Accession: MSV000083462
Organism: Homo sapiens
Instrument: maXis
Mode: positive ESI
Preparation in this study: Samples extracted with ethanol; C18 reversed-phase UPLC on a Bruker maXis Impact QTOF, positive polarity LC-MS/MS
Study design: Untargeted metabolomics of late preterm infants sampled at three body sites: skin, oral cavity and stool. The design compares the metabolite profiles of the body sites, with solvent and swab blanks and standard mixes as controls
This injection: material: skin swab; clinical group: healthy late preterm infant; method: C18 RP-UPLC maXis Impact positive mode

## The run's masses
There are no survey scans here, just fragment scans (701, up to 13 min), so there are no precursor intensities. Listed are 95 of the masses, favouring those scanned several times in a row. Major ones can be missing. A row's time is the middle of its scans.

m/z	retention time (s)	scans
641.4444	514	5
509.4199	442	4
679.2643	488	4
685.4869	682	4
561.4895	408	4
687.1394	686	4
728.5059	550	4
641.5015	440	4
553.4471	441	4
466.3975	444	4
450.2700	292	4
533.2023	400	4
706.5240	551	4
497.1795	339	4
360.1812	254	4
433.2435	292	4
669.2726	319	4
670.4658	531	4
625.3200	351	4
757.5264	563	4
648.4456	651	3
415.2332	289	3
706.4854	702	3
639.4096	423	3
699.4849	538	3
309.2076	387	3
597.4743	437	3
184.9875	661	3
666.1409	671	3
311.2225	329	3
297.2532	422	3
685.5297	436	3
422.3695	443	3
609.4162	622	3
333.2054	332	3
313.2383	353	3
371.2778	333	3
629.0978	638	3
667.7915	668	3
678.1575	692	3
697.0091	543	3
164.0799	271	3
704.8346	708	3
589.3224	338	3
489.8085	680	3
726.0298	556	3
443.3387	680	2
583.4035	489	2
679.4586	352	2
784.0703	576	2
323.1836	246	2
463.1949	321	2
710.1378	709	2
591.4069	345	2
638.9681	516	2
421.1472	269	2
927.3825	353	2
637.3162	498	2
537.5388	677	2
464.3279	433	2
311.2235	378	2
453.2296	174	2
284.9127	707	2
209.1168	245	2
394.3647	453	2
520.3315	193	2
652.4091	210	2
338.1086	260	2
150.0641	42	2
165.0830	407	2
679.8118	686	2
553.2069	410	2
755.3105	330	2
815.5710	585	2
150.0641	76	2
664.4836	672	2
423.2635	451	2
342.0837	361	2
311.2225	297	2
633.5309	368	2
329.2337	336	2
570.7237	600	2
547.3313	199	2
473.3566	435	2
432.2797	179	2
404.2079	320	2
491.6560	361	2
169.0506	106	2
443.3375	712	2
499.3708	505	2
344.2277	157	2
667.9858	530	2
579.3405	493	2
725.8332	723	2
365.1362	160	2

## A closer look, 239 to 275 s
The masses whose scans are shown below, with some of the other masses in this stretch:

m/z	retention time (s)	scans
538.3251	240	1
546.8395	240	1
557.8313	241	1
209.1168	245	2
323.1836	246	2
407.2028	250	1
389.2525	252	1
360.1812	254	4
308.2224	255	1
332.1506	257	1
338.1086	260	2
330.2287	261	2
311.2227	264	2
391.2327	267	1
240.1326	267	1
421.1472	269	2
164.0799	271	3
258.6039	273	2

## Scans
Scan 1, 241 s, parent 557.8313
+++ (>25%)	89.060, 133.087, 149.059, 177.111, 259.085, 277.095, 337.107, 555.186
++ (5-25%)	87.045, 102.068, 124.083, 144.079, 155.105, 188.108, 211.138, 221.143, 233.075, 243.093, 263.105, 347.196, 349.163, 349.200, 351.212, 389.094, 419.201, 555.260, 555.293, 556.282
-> Low-mass fragments fit 89.060 C4H9O2+, 87.045 C4H7O2+. Often a marker: 89.060 (polyethylene glycol unit); isomers are possible.

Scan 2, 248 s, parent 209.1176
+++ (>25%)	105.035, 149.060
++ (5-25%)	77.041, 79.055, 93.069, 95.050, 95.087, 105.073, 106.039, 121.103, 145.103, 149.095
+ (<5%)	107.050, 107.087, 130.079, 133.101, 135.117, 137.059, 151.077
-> C12H17O3+; most likely C12H16O3 as [M+H]+. No structure assigned. Confidence 0.93. Likely class: Benzene and substituted derivatives. This scan alone may not settle the call.
Structure candidates for C12H16O3 [M+H]+, most likely first: 2-propoxyethyl benzoate, CCCOCCOC(=O)c1ccccc1, p=0.30 | 2-propan-2-yloxyethyl benzoate, CC(C)OCCOC(=O)c1ccccc1, p=0.08 | not listed, p=0.62
Peak assignments: m/z 149.060 C9H9O2+ (loss of C3H8O) | m/z 145.103 C11H13+ (loss of CH2O2 + H2O) | m/z 137.059 C8H9O2+ (loss of C4H8O) | m/z 135.117 C10H15+ (loss of C2H2O3) | m/z 121.103 C9H13+ (loss of C3H4O3) | m/z 107.050 C7H7O+ (loss of C5H10O2) | m/z 105.035 C7H5O+ (loss of C5H12O2) | m/z 95.087 C7H11+ (loss of C5H6O3) | m/z 95.050 C6H7O+ (loss of C6H10O2) | m/z 93.069 C7H9+ (loss of C5H8O3) | m/z 79.055 C6H7+ (loss of C6H10O3)

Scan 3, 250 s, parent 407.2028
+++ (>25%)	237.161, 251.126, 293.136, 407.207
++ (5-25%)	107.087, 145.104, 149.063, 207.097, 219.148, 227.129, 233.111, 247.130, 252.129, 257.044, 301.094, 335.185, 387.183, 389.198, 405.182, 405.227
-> Best ion formula, uncertain: C22H31O7+. This scan alone may not settle the call.

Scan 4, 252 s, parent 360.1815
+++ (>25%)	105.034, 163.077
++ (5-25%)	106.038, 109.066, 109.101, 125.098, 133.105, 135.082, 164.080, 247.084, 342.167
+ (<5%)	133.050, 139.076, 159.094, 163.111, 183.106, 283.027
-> Tentatively Di(propylene glycol) dibenzoate, CC(COCC(C)OC(=O)c1ccccc1)OC(=O)c1ccccc1 (C20H22O5, [M+NH4]+). Confidence 0.60. Likely class: Benzene and substituted derivatives.
Structure candidates for C20H22O5 [M+NH4]+, most likely first: Di(propylene glycol) dibenzoate, CC(COCC(C)OC(=O)c1ccccc1)OC(=O)c1ccccc1, p=0.60 | 2-(2-benzoyloxypropoxy)propyl benzoate, CC(COC(=O)c1ccccc1)OCC(C)OC(=O)c1ccccc1, p=0.14 | 2-(1-benzoyloxypropan-2-yloxy)propyl benzoate, CC(COC(=O)c1ccccc1)OC(C)COC(=O)c1ccccc1, p=0.06 | 3-(3-benzoyloxypropoxy)propyl benzoate, O=C(OCCCOCCCOC(=O)c1ccccc1)c1ccccc1, p=0.04 | not listed, p=0.16
Peak assignments: m/z 163.111 C11H15O+ (loss of C9H11NO4) | m/z 163.077 C10H11O2+ (loss of C10H15NO3) | m/z 139.076 C8H11O2+ | m/z 135.082 C9H11O+ | m/z 133.050 C5H9O4+ | m/z 125.098 C8H13O+ | m/z 109.101 C8H13+ | m/z 109.066 C7H9O+ | m/z 105.034 C7H5O+

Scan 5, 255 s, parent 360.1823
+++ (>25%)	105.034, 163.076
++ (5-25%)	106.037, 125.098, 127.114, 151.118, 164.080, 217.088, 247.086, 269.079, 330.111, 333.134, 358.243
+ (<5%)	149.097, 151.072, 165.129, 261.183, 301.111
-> Tentatively Di(propylene glycol) dibenzoate, CC(COCC(C)OC(=O)c1ccccc1)OC(=O)c1ccccc1 (C20H22O5, [M+NH4]+). Confidence 0.60. Likely class: Benzene and substituted derivatives.
Structure candidates for C20H22O5 [M+NH4]+, most likely first: Di(propylene glycol) dibenzoate, CC(COCC(C)OC(=O)c1ccccc1)OC(=O)c1ccccc1, p=0.60 | 2-(2-benzoyloxypropoxy)propyl benzoate, CC(COC(=O)c1ccccc1)OCC(C)OC(=O)c1ccccc1, p=0.14 | 2-(1-benzoyloxypropan-2-yloxy)propyl benzoate, CC(COC(=O)c1ccccc1)OC(C)COC(=O)c1ccccc1, p=0.06 | 3-(3-benzoyloxypropoxy)propyl benzoate, O=C(OCCCOCCCOC(=O)c1ccccc1)c1ccccc1, p=0.04 | not listed, p=0.16
Peak assignments: m/z 301.111 C17H17O5+ (loss of C3H9N) | m/z 217.088 C13H13O3+ (loss of C7H13NO2) | m/z 165.129 C11H17O+ (loss of C9H9NO4) | m/z 163.076 C10H11O2+ (loss of C10H15NO3) | m/z 149.097 C10H13O+ | m/z 127.114 C8H15O+ | m/z 125.098 C8H13O+ | m/z 105.034 C7H5O+

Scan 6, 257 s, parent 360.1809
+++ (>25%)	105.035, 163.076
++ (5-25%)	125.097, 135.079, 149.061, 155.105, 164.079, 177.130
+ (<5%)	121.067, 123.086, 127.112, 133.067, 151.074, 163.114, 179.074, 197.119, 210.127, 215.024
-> Tentatively Di(propylene glycol) dibenzoate, CC(COCC(C)OC(=O)c1ccccc1)OC(=O)c1ccccc1 (C20H22O5, [M+NH4]+). Confidence 0.60. Likely class: Benzene and substituted derivatives.
Structure candidates for C20H22O5 [M+NH4]+, most likely first: Di(propylene glycol) dibenzoate, CC(COCC(C)OC(=O)c1ccccc1)OC(=O)c1ccccc1, p=0.60 | 2-(2-benzoyloxypropoxy)propyl benzoate, CC(COC(=O)c1ccccc1)OCC(C)OC(=O)c1ccccc1, p=0.14 | 2-(1-benzoyloxypropan-2-yloxy)propyl benzoate, CC(COC(=O)c1ccccc1)OC(C)COC(=O)c1ccccc1, p=0.06 | 3-(3-benzoyloxypropoxy)propyl benzoate, O=C(OCCCOCCCOC(=O)c1ccccc1)c1ccccc1, p=0.04 | not listed, p=0.16
Peak assignments: m/z 197.119 C11H17O3+ (loss of C9H9NO2) | m/z 177.130 C12H17O+ (loss of C8H9NO4) | m/z 163.114 C11H15O+ (loss of C9H11NO4) | m/z 163.076 C10H11O2+ (loss of C10H15NO3) | m/z 149.061 C9H9O2+ | m/z 133.067 C9H9O+ | m/z 127.112 C8H15O+ | m/z 125.097 C8H13O+ | m/z 121.067 C8H9O+ | m/z 105.035 C7H5O+

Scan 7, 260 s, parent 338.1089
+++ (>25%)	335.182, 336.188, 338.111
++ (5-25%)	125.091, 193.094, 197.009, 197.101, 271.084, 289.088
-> Best ion formula, uncertain: C18H18NaO5+. What was isolated is the M+1 isotope of that ion.

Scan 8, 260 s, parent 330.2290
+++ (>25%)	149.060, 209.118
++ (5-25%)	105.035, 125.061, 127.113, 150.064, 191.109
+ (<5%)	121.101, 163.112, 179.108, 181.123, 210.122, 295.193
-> C17H32NO5+; most likely C17H28O5 as [M+NH4]+. No structure assigned. This scan alone may not settle the call. Confidence 0.76.
Peak assignments: m/z 181.123 C11H17O2+ (loss of C6H15NO3) | m/z 163.112 C11H15O+ | m/z 149.060 C9H9O2+ | m/z 127.113 C8H15O+ | m/z 125.061 C7H9O2+ | m/z 105.035 C7H5O+

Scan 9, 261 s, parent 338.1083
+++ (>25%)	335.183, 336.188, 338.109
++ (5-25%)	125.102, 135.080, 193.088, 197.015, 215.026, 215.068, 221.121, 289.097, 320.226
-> Best ion formula, uncertain: C18H18NaO5+. What was isolated is the M+1 isotope of that ion.

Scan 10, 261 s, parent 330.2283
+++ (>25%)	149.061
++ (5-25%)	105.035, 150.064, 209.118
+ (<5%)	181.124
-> C17H32NO5+; most likely C17H28O5 as [M+NH4]+. No structure assigned. This scan alone may not settle the call. Confidence 0.76.
Peak assignments: m/z 149.061 C9H9O2+ | m/z 105.035 C7H5O+

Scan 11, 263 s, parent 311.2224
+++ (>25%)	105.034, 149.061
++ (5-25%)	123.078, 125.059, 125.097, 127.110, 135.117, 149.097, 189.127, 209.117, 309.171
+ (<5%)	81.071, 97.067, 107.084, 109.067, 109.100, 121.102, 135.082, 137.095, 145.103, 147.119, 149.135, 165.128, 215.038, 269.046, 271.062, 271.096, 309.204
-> The ion is C18H31O4+. This scan alone may not settle the call. Confidence 0.91.
Peak assignments: m/z 209.117 C12H17O3+ (loss of C6H14O) | m/z 149.097 C10H13O+ (loss of C8H18O3) | m/z 149.061 C9H9O2+ | m/z 145.103 C11H13+ | m/z 137.095 C9H13O+ (loss of C9H18O3) | m/z 135.117 C10H15+ (loss of C8H16O4) | m/z 135.082 C9H11O+ (loss of C9H20O3) | m/z 125.097 C8H13O+ (loss of C10H18O3) | m/z 125.059 C7H9O2+ (loss of C11H22O2) | m/z 109.067 C7H9O+ | m/z 105.034 C7H5O+ | m/z 97.067 C6H9O+

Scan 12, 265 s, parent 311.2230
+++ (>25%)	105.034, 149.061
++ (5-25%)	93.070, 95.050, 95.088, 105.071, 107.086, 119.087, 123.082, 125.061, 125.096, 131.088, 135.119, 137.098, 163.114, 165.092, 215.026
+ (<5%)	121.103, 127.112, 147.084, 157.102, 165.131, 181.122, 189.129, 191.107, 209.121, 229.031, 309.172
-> Best ion formula, uncertain: C18H31O4+. Confidence 0.72.
Peak assignments: m/z 209.121 C12H17O3+ (loss of C6H14O) | m/z 181.122 C11H17O2+ (loss of C7H14O2) | m/z 165.092 C10H13O2+ (loss of C8H18O2) | m/z 163.114 C11H15O+ (loss of C7H16O3) | m/z 149.061 C9H9O2+ | m/z 137.098 C9H13O+ (loss of C9H18O3) | m/z 135.119 C10H15+ (loss of C8H16O4) | m/z 131.088 C10H11+ | m/z 127.112 C8H15O+ (loss of C10H16O3) | m/z 125.096 C8H13O+ (loss of C10H18O3) | m/z 125.061 C7H9O2+ (loss of C11H22O2) | m/z 123.082 C8H11O+ (loss of C10H20O3) | m/z 121.103 C9H13+ (loss of C9H18O4) | m/z 119.087 C9H11+ (loss of C9H20O4) | m/z 107.086 C8H11+ | m/z 105.071 C8H9+ | m/z 105.034 C7H5O+ | m/z 95.088 C7H11+ | m/z 95.050 C6H7O+ | m/z 93.070 C7H9+

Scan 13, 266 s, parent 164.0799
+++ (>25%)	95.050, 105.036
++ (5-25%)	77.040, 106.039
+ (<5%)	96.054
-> The ion is C10H11O2+. What was isolated is the M+1 isotope of that ion. Confidence 0.94.

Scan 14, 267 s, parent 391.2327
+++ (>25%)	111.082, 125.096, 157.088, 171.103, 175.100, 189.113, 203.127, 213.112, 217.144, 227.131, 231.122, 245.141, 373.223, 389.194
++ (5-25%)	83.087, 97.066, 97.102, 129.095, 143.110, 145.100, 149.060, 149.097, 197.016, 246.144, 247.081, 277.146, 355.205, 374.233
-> Best ion formula, uncertain: C19H35O8+.
Peak assignments: m/z 373.223 C19H33O7+ (loss of H2O) | m/z 277.146 C16H21O4+ | m/z 247.081 C10H15O7+ (loss of C9H20O) | m/z 245.141 C12H21O5+ (loss of C7H14O3) | m/z 231.122 C11H19O5+ (loss of C8H16O3) | m/z 227.131 C12H19O4+ (loss of C7H16O4) | m/z 217.144 C11H21O4+ (loss of C8H14O4) | m/z 213.112 C11H17O4+ (loss of C8H18O4) | m/z 203.127 C10H19O4+ (loss of C9H16O4) | m/z 189.113 C9H17O4+ | m/z 171.103 C9H15O3+ | m/z 157.088 C8H13O3+ | m/z 149.097 C10H13O+ | m/z 149.060 C9H9O2+ | m/z 125.096 C8H13O+ | m/z 111.082 C7H11O+ | m/z 97.102 C7H13+ | m/z 97.066 C6H9O+ | m/z 83.087 C6H11+

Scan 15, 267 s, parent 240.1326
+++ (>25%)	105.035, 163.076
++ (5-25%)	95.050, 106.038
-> Formula candidates: C11H18N3O3+, score 0.23.

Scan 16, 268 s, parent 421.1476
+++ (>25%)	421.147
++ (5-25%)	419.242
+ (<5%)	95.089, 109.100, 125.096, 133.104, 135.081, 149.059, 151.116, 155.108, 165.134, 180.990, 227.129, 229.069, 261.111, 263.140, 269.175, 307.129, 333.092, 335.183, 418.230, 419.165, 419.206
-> Best ion formula, uncertain: C19H26NaO9+. This scan alone may not settle the call.

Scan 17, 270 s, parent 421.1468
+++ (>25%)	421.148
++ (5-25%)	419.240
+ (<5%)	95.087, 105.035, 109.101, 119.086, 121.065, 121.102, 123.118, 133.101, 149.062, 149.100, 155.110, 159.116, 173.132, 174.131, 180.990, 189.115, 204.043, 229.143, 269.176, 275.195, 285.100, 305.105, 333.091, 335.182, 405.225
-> Best ion formula, uncertain: C19H26NaO9+. This scan alone may not settle the call.

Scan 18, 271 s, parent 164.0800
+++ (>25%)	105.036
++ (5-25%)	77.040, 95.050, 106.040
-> The ion is C10H11O2+. What was isolated is the M+1 isotope of that ion. Confidence 0.92.

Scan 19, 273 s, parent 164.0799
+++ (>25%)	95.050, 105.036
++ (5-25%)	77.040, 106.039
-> The ion is C10H11O2+. What was isolated is the M+1 isotope of that ion. Confidence 0.94.

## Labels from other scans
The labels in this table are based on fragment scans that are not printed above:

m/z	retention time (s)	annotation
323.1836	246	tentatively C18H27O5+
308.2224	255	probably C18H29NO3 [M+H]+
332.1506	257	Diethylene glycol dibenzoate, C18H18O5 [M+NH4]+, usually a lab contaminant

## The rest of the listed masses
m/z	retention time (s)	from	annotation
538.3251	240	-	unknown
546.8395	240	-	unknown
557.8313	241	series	probably an ethoxylated polymer, in a series with steps of C2H4O
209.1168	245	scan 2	probably C12H16O3 [M+H]+
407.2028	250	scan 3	tentatively C22H31O7+
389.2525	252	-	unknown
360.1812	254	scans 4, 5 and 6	tentatively Di(propylene glycol) dibenzoate, C20H22O5 [M+NH4]+, usually a lab contaminant
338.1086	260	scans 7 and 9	perhaps an isotope peak of C18H18NaO5+
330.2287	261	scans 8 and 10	probably C17H28O5 [M+NH4]+
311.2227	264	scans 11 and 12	probably C18H31O4+
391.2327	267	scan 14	tentatively C19H35O8+
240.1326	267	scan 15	unknown
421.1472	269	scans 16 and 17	tentatively C19H26NaO9+
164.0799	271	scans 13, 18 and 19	perhaps an isotope peak of C10H11O2+
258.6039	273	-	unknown